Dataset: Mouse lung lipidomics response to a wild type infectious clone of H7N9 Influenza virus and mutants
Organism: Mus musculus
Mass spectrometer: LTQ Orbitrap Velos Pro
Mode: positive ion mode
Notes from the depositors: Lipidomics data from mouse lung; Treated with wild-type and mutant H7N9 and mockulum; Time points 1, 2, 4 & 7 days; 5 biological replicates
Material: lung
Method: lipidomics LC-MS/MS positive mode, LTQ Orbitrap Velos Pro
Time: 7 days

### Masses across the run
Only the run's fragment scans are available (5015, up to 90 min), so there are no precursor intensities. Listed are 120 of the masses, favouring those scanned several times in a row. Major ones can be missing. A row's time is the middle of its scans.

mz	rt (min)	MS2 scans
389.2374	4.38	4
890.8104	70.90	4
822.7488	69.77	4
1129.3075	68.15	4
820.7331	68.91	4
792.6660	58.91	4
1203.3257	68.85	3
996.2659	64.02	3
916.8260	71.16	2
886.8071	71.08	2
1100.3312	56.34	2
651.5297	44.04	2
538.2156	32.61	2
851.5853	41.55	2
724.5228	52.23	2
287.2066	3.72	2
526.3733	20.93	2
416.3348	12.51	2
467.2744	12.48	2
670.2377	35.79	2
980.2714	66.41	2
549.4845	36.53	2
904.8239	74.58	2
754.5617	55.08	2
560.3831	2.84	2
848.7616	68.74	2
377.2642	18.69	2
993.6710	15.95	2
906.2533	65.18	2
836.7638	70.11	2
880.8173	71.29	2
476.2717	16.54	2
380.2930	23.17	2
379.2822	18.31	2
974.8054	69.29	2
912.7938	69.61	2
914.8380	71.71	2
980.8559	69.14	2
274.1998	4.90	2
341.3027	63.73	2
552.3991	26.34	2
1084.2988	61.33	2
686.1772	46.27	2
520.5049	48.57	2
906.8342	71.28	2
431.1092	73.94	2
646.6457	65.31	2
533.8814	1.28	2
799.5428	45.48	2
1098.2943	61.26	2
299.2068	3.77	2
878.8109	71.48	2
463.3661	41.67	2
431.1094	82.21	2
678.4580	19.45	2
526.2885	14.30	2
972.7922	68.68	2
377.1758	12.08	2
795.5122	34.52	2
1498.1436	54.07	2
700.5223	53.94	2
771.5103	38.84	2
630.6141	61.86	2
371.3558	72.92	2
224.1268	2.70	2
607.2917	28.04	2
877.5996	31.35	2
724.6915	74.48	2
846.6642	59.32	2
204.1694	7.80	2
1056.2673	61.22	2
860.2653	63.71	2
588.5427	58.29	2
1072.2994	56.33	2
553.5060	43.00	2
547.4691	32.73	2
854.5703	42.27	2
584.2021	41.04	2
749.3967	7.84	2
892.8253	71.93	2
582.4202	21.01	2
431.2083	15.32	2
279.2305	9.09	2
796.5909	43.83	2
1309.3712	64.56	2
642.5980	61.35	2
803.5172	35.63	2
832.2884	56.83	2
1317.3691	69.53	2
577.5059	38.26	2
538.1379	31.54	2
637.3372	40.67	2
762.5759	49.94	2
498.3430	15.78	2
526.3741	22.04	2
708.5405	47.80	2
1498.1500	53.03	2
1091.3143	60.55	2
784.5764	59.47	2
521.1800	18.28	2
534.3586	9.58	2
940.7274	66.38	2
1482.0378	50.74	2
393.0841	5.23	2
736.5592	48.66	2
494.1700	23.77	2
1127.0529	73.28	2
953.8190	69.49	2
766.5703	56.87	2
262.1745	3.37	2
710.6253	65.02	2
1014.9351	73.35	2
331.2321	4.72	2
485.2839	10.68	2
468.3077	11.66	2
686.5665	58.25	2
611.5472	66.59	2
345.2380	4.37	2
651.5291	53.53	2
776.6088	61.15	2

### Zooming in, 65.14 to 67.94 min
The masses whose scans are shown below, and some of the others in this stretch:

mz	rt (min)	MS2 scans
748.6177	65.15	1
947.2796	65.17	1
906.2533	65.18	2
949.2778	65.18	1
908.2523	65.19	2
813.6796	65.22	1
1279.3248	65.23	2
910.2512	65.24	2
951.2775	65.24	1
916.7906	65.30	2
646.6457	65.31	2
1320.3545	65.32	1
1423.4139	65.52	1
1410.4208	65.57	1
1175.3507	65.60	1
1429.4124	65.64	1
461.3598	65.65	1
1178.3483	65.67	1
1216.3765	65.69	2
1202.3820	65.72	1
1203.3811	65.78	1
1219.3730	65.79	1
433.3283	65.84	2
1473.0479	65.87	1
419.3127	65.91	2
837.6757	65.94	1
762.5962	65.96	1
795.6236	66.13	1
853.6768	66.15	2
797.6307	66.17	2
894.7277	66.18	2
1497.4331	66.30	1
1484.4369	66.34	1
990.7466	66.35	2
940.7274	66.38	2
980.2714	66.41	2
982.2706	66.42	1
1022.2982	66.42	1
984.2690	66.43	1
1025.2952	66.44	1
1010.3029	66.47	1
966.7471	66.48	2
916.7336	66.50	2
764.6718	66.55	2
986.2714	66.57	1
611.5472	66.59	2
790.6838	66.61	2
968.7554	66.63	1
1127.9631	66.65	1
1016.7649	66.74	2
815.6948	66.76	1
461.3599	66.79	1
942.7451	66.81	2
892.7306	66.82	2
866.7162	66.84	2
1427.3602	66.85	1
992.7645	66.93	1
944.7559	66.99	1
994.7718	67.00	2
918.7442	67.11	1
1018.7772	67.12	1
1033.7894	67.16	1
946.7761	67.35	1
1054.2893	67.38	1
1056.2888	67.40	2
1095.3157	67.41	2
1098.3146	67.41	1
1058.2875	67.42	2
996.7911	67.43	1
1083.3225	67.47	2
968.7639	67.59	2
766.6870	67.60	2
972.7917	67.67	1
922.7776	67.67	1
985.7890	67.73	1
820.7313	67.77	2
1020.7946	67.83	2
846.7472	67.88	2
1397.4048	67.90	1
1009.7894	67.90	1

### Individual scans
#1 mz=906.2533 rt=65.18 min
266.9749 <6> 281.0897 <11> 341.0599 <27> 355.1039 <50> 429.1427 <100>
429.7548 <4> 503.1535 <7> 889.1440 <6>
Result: Likely siloxane background ion. A better scan would help confirm this.

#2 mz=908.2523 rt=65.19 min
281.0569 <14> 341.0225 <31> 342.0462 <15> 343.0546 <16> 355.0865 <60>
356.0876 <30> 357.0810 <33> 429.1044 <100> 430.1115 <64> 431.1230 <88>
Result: Likely siloxane background ion. A better scan would help confirm this.

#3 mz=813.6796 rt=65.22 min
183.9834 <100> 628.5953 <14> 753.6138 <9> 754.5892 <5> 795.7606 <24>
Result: Best ion formula, uncertain: C47H94N2O6P+. A better scan would help confirm this. Some main peaks are unassigned, so the spectrum may be mixed.

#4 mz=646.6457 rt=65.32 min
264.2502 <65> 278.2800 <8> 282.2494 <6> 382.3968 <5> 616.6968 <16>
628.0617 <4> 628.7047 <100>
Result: The ion is C43H84NO2+. A better scan would help confirm this. Some main peaks are unassigned, so the spectrum may be mixed.

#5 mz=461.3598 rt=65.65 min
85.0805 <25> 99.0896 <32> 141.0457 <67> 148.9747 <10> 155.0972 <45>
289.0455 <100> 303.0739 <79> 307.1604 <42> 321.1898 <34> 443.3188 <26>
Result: The ion is C29H49O4+. A better scan would help confirm this. Some main peaks are unassigned, so the spectrum may be mixed.

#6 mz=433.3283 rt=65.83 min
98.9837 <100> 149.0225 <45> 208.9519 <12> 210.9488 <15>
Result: Best ion formula, uncertain: C27H45O4+. Some main peaks are unassigned, so the spectrum may be mixed.

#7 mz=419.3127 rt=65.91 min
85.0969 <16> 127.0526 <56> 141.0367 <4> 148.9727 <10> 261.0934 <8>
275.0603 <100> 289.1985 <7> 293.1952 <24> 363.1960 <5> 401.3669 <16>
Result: The ion is C26H43O4+. A better scan would help confirm this. Some main peaks are unassigned, so the spectrum may be mixed.

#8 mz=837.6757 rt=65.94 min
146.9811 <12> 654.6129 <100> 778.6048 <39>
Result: Likely the lipid SM 42:1;O2 (C47H95N2O6P, [M+Na]+).
Fragment ions: 146.9811 C2H5NaO4P+; 778.6048 C44H86NNaO6P+ (loss of C3H9N)

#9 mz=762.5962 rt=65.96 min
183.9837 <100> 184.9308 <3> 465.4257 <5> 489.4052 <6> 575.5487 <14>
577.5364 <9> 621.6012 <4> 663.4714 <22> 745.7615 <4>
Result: C42H85NO8P+; most likely C42H85NO8P as [M]+. No structure assigned. Some main peaks are unassigned, so the spectrum may be mixed.

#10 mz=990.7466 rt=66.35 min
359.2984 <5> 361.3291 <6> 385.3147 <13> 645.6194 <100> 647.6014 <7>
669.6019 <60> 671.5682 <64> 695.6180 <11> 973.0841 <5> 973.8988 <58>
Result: The ion is C65H100NO6+. Class: Glycerolipids. A better scan would help confirm this.
Fragment ions: 361.3291 C21H45O4+; 645.6194 C46H79N+•

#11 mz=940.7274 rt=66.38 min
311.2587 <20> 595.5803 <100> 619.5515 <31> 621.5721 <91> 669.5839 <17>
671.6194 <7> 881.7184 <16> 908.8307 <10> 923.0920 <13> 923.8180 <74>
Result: The ion is C61H98NO6+. A better scan would help confirm this.

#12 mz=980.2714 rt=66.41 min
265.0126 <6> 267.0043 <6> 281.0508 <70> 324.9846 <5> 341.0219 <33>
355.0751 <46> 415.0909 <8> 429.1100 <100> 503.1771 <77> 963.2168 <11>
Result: Likely siloxane background ion. A better scan would help confirm this.

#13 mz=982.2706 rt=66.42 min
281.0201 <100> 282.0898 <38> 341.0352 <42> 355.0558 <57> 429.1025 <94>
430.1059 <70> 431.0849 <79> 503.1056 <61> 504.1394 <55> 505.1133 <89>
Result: Likely siloxane background ion. A better scan would help confirm this.

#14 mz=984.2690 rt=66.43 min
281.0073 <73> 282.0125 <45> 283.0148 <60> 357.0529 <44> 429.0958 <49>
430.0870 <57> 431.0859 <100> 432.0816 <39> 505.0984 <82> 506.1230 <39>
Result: Likely siloxane background ion. A better scan would help confirm this.

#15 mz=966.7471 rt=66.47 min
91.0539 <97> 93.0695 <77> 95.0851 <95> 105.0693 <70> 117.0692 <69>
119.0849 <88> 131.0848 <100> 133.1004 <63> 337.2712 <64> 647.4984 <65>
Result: C63H100NO6+; most likely C63H96O6 as [M+NH4]+. No structure assigned. Class: Glycerolipids.
Fragment ions: 91.0539 C7H7+; 93.0695 C7H9+; 95.0851 C7H11+; 105.0693 C8H9+; 117.0692 C9H9+; 119.0849 C9H11+; 131.0848 C10H11+; 133.1004 C10H13+; 337.2712 C21H37O3+; 647.4984 C43H67O4+

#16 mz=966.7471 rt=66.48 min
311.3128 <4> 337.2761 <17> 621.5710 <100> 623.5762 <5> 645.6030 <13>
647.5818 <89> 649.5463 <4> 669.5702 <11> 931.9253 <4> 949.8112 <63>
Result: The ion is C63H100NO6+. A better scan would help confirm this.

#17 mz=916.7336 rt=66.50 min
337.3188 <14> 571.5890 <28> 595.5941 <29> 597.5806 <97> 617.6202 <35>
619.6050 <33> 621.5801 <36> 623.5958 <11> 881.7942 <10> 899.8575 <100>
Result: Best ion formula, uncertain: C59H98NO6+.

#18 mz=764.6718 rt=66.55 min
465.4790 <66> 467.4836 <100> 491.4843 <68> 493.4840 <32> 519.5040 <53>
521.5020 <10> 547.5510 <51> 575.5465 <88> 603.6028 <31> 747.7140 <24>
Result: Best ion formula, uncertain: C47H90NO6+.

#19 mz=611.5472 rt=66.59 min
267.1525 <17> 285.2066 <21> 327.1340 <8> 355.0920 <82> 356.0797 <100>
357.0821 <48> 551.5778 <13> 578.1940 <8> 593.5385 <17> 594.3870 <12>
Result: Likely siloxane background ion. A better scan would help confirm this.

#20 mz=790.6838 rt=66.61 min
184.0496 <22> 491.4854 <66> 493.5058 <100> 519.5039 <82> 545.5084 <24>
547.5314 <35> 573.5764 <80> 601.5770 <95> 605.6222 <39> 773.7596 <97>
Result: The ion is C49H92NO6+. A better scan would help confirm this.

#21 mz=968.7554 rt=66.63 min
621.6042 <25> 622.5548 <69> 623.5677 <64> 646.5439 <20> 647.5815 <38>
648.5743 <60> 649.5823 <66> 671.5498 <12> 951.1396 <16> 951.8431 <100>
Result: Best ion formula, uncertain: C63H100NO6+. What was isolated is the M+2 isotope of that ion.

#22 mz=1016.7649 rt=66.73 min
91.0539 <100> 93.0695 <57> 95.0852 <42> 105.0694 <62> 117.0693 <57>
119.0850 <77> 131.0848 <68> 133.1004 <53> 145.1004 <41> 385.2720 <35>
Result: C67H102NO6+; most likely C67H98O6 as [M+NH4]+. No structure assigned. Class: Glycerolipids.
Fragment ions: 91.0539 C7H7+; 93.0695 C7H9+; 95.0852 C7H11+; 105.0694 C8H9+; 117.0693 C9H9+; 119.0850 C9H11+; 131.0848 C10H11+; 133.1004 C10H13+; 145.1004 C11H13+; 385.2720 C25H37O3+

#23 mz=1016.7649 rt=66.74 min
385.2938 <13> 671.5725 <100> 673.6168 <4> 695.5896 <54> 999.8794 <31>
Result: C67H102NO6+; most likely C67H98O6 as [M+NH4]+. No structure assigned. Class: Glycerolipids. A better scan would help confirm this.
Fragment ions: 385.2938 C22H41O5+; 671.5725 C47H75O2+

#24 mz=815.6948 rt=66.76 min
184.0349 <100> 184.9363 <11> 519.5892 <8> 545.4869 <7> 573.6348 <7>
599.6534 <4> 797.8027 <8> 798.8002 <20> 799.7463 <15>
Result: Best ion formula, uncertain: C47H96N2O6P+.

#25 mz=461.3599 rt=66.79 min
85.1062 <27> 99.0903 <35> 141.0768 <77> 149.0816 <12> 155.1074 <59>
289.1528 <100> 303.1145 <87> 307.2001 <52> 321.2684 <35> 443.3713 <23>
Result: The ion is C29H49O4+. A better scan would help confirm this. Some main peaks are unassigned, so the spectrum may be mixed.

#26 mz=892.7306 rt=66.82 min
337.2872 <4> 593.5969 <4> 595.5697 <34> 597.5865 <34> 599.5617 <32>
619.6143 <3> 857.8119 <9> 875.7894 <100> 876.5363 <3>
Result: The ion is C57H98NO6+. A better scan would help confirm this. Some main peaks are unassigned, so the spectrum may be mixed.

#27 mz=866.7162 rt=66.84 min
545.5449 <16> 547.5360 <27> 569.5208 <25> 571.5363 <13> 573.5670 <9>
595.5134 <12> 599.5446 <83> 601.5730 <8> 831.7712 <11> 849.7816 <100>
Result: Best ion formula, uncertain: C55H96NO6+.

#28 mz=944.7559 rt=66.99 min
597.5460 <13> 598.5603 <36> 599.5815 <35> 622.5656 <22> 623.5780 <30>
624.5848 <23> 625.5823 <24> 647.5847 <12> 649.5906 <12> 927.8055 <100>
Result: Best ion formula, uncertain: C61H100NO6+. What was isolated is the M+2 isotope of that ion.

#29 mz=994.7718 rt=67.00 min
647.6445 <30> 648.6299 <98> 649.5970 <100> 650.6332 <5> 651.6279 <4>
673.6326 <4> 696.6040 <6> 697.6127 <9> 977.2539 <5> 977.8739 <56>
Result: Best ion formula, uncertain: C65H102NO6+. What was isolated is the M+2 isotope of that ion.

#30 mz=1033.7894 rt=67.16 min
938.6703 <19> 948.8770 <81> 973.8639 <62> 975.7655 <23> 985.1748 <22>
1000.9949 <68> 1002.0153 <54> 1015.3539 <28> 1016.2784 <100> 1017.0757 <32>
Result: Best ion formula, uncertain: C67H105N2O6+. This ion alone may not settle the call.

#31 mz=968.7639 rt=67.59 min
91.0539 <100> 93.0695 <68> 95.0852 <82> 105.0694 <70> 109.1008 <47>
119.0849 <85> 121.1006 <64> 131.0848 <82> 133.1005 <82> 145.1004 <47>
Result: Lipid: TG 60:12 (C63H98O6, [M+NH4]+).
Fragment ions: 91.0539 C7H7+; 93.0695 C7H9+; 95.0852 C7H11+; 105.0694 C8H9+; 109.1008 C8H13+; 119.0849 C9H11+; 121.1006 C9H13+; 131.0848 C10H11+; 133.1005 C10H13+; 145.1004 C11H13+

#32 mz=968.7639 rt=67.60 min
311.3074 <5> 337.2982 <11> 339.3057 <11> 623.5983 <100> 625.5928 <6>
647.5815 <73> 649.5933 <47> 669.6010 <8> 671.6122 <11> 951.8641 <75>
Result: Best ion formula, uncertain: C63H102NO6+. Class: Glycerolipids.
Fragment ions: 623.5983 C43H77NO+•; 647.5815 C41H77NO4+•; 669.6010 C41H81O6+

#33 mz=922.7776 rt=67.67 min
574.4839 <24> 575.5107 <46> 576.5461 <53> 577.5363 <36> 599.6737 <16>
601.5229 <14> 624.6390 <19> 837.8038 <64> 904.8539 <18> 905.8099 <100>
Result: Best ion formula, uncertain: C59H104NO6+.

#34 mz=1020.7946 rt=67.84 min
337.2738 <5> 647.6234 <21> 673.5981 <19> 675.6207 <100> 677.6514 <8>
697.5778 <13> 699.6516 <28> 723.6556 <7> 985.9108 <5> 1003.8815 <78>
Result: Best ion formula, uncertain: C67H106NO6+.

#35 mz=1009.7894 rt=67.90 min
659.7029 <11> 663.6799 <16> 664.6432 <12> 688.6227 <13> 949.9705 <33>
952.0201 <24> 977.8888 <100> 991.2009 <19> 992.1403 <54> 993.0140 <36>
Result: Best ion formula, uncertain: C65H105N2O6+. This ion alone may not settle the call. Some main peaks are unassigned, so the spectrum may be mixed.

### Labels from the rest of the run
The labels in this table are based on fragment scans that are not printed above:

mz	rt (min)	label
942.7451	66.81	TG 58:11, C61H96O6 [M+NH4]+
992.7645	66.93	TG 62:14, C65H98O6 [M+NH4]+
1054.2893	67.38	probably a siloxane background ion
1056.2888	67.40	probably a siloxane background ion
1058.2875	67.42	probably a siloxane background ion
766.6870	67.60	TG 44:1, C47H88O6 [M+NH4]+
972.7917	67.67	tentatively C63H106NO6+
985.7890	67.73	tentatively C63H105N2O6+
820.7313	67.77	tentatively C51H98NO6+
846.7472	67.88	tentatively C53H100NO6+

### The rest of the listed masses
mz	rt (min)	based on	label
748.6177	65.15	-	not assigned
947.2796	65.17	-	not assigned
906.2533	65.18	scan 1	probably a siloxane background ion
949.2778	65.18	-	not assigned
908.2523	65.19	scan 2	probably a siloxane background ion
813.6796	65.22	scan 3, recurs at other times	tentatively C47H94N2O6P+ (the spectrum may be mixed) (perhaps background, or a peak's tail)
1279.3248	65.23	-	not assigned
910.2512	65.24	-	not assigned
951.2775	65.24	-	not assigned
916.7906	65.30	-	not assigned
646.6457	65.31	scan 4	probably C43H84NO2+ (the spectrum may be mixed)
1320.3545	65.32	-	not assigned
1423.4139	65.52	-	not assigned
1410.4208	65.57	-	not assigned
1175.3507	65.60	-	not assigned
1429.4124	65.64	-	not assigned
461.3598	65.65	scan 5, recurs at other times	probably C29H49O4+ (the spectrum may be mixed) (perhaps background, or a peak's tail)
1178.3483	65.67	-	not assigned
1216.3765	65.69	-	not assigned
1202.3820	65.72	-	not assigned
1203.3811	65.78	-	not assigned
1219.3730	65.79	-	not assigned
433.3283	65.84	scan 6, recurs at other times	tentatively C27H45O4+ (the spectrum may be mixed) (perhaps background, or a peak's tail)
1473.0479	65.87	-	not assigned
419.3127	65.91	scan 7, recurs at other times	probably C26H43O4+ (the spectrum may be mixed) (perhaps background, or a peak's tail)
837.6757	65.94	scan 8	likely SM 42:1;O2, C47H95N2O6P [M+Na]+
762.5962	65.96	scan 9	probably C42H85NO8P [M]+ (the spectrum may be mixed)
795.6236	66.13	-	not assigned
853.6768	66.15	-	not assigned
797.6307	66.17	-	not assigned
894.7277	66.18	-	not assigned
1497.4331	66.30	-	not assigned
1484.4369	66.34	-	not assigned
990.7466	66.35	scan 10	probably C65H100NO6+
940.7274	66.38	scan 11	probably C61H98NO6+
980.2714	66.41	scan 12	probably a siloxane background ion
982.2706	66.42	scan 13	probably a siloxane background ion
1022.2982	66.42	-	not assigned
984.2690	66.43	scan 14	probably a siloxane background ion
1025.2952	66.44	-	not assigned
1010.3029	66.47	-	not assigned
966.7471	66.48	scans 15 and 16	probably C63H96O6 [M+NH4]+
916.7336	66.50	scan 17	tentatively C59H98NO6+
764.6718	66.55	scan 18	tentatively C47H90NO6+
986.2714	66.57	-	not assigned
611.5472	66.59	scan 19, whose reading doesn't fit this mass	not assigned
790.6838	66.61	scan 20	probably C49H92NO6+
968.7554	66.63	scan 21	perhaps an isotope peak of C63H100NO6+
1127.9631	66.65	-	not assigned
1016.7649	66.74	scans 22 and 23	probably C67H98O6 [M+NH4]+
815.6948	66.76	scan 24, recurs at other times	tentatively C47H96N2O6P+ (perhaps background, or a peak's tail)
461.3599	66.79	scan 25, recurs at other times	probably C29H49O4+ (the spectrum may be mixed) (perhaps background, or a peak's tail)
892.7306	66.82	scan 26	probably C57H98NO6+ (the spectrum may be mixed)
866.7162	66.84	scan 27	tentatively C55H96NO6+
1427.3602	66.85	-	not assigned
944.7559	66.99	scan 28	perhaps an isotope peak of C61H100NO6+
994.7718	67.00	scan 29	perhaps an isotope peak of C65H102NO6+
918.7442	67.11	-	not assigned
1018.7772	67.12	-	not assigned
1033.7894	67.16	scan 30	tentatively C67H105N2O6+
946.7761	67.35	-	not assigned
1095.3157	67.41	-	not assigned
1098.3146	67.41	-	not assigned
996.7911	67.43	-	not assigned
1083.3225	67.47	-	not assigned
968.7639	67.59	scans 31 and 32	TG 60:12, C63H98O6 [M+NH4]+
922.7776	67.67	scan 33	tentatively C59H104NO6+
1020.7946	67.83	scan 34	tentatively C67H106NO6+
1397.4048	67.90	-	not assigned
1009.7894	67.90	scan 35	tentatively C65H105N2O6+ (the spectrum may be mixed)